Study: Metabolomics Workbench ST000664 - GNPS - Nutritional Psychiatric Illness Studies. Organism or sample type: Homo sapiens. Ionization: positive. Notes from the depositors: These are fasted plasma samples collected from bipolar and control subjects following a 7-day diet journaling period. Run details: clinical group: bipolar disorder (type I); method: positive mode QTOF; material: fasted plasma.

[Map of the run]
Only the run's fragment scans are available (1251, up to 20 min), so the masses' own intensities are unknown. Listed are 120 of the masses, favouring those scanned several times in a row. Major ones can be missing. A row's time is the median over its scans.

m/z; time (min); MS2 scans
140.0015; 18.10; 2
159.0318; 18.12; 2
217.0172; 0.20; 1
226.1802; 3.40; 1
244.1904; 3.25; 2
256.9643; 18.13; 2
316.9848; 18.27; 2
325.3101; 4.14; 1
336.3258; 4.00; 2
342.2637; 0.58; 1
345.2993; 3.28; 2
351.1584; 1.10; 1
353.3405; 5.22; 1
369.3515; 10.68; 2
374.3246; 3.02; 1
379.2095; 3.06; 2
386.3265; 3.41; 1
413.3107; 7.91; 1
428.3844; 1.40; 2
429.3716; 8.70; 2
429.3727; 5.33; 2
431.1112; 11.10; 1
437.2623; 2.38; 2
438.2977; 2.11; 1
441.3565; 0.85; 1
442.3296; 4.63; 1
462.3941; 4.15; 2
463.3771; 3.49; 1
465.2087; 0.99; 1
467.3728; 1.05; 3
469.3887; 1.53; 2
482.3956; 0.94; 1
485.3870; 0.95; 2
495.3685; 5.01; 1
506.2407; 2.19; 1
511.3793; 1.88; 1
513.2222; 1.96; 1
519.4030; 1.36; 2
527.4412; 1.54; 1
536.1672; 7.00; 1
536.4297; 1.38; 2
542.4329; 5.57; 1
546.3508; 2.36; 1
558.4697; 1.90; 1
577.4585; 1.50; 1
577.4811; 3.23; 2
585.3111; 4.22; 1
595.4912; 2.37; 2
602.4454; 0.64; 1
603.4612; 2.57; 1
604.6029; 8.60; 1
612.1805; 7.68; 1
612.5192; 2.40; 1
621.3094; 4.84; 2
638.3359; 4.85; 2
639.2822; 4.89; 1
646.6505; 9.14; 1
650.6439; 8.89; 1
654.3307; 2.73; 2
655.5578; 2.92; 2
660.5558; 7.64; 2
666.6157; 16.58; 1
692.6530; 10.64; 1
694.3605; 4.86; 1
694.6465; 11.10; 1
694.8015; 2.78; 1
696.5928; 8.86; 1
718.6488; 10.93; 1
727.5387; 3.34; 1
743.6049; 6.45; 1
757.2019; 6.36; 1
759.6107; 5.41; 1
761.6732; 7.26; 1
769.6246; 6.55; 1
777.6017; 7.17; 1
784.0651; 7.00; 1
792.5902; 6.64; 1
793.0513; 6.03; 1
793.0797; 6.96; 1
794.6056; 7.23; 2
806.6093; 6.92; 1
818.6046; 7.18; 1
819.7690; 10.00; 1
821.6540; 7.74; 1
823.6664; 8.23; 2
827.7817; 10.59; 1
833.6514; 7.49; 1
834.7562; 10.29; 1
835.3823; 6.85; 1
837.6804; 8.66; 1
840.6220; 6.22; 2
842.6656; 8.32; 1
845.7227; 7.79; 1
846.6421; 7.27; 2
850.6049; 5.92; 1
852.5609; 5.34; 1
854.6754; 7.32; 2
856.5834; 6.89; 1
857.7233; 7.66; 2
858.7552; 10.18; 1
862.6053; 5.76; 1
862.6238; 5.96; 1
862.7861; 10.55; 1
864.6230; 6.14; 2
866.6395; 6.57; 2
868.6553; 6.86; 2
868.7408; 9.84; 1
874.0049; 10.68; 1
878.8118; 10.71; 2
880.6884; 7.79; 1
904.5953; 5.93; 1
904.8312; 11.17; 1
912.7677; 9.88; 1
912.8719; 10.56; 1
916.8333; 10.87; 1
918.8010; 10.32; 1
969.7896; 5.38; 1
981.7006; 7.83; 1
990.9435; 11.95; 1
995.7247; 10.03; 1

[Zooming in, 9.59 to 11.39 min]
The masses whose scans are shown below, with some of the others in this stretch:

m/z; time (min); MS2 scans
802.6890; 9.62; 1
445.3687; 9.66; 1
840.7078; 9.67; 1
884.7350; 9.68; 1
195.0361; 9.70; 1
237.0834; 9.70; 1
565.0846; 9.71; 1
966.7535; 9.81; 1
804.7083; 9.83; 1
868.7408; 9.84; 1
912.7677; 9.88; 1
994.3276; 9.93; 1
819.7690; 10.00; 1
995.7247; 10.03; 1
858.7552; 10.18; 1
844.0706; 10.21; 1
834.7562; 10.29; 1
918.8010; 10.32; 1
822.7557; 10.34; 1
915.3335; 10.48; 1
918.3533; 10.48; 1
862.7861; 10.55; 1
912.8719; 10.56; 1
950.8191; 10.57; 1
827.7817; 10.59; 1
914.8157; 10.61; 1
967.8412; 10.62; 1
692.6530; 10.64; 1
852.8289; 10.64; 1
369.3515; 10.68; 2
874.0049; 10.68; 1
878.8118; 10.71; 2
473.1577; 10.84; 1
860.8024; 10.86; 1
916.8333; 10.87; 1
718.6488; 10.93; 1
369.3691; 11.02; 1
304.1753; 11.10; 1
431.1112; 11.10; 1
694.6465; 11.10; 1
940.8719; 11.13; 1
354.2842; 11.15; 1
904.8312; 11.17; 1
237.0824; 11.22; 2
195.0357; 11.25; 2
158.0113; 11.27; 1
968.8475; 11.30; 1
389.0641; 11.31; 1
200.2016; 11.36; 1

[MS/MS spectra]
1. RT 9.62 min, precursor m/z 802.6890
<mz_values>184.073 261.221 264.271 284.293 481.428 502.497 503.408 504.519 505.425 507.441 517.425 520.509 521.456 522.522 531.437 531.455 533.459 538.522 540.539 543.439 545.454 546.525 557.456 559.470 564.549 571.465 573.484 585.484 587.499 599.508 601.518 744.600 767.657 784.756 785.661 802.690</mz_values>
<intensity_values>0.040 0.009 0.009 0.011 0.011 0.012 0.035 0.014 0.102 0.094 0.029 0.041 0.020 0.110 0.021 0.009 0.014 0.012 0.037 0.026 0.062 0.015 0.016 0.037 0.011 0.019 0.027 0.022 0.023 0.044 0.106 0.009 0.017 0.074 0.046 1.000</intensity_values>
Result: Formula only (level 4): ion C50H92NO6+; adduct uncertain.
Annotated peaks:
261.221: C18H29O+
481.428: C30H57O4+
502.497: C34H64NO+
503.408: C32H55O4+
505.425: C32H57O4+
507.441: C32H59O4+
517.425: C33H57O4+
520.509: C34H66NO2+
521.456: C33H61O4+
533.459: C34H61O4+
538.522: C34H68NO3+
540.539: C34H70NO3+
543.439: C35H59O4+
546.525: C36H68NO2+
557.456: C36H61O4+
599.508: C39H67O4+
601.518: C39H69O4+
767.657: C50H87O5+ (loss of H2O + NH3)
802.690: C50H92NO6+ (precursor)

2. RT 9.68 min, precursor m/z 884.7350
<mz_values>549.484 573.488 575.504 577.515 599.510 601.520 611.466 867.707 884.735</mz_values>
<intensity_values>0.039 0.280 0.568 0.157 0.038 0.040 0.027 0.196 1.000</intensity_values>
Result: Ion formula probably C55H98NO7+.
Annotated peaks:
573.488: C37H65O4+
575.504: C37H67O4+
601.520: C39H69O4+
611.466: C39H63O5+
867.707: C55H95O7+ (loss of NH3)
884.735: C55H98NO7+ (precursor)

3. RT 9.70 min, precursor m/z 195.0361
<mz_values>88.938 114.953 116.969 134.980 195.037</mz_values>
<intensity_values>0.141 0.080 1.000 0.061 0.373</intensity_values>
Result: Reads as inorganic or metal-containing ion. Estimated probability 0.80.

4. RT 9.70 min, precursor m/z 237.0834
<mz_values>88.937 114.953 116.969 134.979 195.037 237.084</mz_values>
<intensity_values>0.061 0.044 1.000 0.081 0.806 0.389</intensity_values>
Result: Reads as inorganic or metal-containing ion. Estimated probability 0.93.

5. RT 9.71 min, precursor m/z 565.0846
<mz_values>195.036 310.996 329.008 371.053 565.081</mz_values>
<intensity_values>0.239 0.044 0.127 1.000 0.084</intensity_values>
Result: Tentative formulas, best first: C27H22N2O8PS+ 0.09.

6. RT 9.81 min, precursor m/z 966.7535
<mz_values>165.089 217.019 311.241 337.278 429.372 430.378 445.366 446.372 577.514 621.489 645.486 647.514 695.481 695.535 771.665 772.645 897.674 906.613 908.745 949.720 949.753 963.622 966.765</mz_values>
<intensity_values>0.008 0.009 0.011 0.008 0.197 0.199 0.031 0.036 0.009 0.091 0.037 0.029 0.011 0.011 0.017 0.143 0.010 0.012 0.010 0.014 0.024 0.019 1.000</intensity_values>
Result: Ion formula probably C63H100NO6+. This scan alone may not settle the call. Estimated probability 0.79.
Annotated peaks:
429.372: C29H49O2+
621.489: C41H65O4+
645.486: C43H65O4+
647.514: C39H69NO6+•
771.665: C53H87O3+
949.753: C63H99NO5+•
966.765: C63H100NO6+ (precursor)

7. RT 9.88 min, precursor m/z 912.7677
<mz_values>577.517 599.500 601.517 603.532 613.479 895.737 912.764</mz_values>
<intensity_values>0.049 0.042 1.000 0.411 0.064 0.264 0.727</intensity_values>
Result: Ion formula probably C57H102NO7+.
Annotated peaks:
601.517: C39H69O4+
895.737: C57H99O7+ (loss of NH3)
912.764: C57H102NO7+ (precursor)

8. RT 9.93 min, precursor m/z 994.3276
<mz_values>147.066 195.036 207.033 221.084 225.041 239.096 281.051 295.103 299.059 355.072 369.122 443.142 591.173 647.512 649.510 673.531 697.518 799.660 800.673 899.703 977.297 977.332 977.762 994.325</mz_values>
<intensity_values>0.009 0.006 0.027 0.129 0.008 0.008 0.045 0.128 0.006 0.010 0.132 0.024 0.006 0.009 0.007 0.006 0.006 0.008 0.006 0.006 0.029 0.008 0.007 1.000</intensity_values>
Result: Reads as siloxane background ion. Estimated probability 0.95.

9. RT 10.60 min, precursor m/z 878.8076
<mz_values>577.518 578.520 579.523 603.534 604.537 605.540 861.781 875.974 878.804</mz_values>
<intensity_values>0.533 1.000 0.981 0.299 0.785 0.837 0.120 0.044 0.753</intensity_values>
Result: Ion formula probably C55H106NO6+. What was isolated is the M+2 isotope of that ion. Estimated probability 0.79.

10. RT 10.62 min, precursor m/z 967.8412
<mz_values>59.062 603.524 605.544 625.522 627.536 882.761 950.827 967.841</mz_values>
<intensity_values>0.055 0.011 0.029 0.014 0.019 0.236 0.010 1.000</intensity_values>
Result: Ion formula probably C61H111N2O6+. This ion alone may not settle the call.

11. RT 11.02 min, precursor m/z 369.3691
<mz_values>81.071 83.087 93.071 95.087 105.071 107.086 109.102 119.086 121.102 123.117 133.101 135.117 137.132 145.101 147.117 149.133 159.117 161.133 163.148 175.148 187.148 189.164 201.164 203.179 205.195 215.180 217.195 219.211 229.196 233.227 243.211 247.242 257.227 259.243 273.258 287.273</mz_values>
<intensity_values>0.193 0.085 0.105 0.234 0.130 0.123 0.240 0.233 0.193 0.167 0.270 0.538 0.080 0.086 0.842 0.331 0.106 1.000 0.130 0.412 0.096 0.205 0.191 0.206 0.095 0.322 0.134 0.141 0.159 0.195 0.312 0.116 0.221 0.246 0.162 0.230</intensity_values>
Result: Low-mass fragments fit 163.148 C12H19+, 161.133 C12H17+, 159.117 C12H15+, 149.133 C11H17+, 147.117 C11H15+, 145.101 C11H13+, 135.117 C10H15+, 133.101 C10H13+, 123.117 C9H15+, 121.102 C9H13+, 119.086 C9H11+, 109.102 C8H13+, 107.086 C8H11+, 105.071 C8H9+, 95.087 C7H11+, 93.071 C7H9+.

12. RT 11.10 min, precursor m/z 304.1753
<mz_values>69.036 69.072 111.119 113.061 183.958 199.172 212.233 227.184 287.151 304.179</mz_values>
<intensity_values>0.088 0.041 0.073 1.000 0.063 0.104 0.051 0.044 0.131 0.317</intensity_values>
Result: Ion formula probably C14H26NO6+. The call may need more than this one scan. Estimated probability 0.80.
Annotated peaks:
113.061: C6H9O2+
287.151: C14H23O6+ (loss of NH3)
304.179: C14H26NO6+ (precursor)

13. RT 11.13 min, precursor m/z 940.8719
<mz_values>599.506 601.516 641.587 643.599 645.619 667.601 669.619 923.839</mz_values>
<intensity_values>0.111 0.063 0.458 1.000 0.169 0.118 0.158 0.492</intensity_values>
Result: Ion formula probably C61H114NO5+.

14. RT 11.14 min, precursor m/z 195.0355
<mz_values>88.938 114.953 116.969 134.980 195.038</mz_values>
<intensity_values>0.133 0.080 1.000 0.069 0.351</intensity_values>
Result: Reads as inorganic or metal-containing ion. Estimated probability 0.80.

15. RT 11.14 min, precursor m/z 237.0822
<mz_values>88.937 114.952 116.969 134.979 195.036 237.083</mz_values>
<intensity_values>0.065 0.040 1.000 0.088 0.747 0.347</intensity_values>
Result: Reads as inorganic or metal-containing ion. Estimated probability 0.93.

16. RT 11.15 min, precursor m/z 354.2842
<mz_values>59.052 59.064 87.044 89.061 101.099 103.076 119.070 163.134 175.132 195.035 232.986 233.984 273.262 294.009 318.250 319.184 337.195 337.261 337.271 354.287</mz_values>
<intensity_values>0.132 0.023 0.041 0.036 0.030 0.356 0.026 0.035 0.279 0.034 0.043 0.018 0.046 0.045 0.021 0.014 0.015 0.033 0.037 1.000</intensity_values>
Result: Low-mass fragments fit 163.134 C8H19O3+, 119.070 C5H11O3+, 103.076 C5H11O2+, 89.061 C4H9O2+, 87.044 C4H7O2+.

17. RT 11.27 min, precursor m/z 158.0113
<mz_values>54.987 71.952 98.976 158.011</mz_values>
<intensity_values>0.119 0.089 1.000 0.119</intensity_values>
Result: Reads as inorganic or metal-containing ion. Estimated probability 0.80.

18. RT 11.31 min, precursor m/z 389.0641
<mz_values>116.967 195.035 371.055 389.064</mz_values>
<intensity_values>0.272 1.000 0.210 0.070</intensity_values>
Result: Possibly a dimer of the ion at 195.035. Neutral losses: H2O to 371.055.

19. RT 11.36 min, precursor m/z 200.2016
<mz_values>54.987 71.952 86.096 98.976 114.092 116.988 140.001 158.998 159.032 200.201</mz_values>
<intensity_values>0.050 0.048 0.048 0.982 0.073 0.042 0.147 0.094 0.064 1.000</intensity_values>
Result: Ion formula probably C12H26NO+. The call may need more than this one scan. Much of the strong signal is not assigned to this ion.

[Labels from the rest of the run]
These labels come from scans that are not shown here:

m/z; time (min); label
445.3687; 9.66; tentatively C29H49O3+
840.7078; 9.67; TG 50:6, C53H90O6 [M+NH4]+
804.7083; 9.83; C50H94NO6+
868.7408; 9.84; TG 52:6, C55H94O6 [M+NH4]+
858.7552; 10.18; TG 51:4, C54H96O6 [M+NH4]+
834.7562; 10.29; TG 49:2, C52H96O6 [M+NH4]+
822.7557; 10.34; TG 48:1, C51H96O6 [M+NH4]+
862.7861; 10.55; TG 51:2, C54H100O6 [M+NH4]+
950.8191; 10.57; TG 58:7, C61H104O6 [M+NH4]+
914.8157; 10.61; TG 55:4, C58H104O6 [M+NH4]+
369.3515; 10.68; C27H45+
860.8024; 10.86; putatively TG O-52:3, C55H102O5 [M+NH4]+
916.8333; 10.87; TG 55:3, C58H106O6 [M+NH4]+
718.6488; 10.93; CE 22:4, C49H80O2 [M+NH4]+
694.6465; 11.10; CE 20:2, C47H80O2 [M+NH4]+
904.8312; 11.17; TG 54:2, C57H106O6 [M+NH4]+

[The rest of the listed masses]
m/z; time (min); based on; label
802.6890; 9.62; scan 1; C50H92NO6+
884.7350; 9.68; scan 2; tentatively C55H98NO7+
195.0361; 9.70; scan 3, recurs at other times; probably an inorganic or metal-containing ion (perhaps background, or a peak's tail)
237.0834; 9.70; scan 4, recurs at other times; probably an inorganic or metal-containing ion (perhaps background, or a peak's tail)
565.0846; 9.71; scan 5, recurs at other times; unknown (perhaps background, or a peak's tail)
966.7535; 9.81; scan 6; tentatively C63H100NO6+
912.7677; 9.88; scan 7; tentatively C57H102NO7+
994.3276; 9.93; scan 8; probably a siloxane background ion
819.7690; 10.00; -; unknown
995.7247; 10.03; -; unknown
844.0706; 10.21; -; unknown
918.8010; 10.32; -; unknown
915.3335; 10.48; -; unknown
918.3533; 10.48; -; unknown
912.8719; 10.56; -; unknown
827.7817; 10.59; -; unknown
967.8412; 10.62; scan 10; tentatively C61H111N2O6+
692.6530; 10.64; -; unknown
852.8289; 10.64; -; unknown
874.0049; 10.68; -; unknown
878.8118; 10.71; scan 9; perhaps an isotope peak of C55H106NO6+
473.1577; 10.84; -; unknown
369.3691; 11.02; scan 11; unknown
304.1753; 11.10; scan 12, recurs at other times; tentatively C14H26NO6+ (perhaps background, or a peak's tail)
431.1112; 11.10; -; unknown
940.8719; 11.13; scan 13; tentatively C61H114NO5+
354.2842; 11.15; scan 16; unknown
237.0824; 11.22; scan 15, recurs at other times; probably an inorganic or metal-containing ion (perhaps background, or a peak's tail)
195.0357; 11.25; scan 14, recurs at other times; probably an inorganic or metal-containing ion (perhaps background, or a peak's tail)
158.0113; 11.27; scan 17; probably an inorganic or metal-containing ion
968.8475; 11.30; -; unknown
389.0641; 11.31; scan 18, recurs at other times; unknown (perhaps background, or a peak's tail)
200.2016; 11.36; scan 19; tentatively C12H26NO+ (the spectrum may be mixed)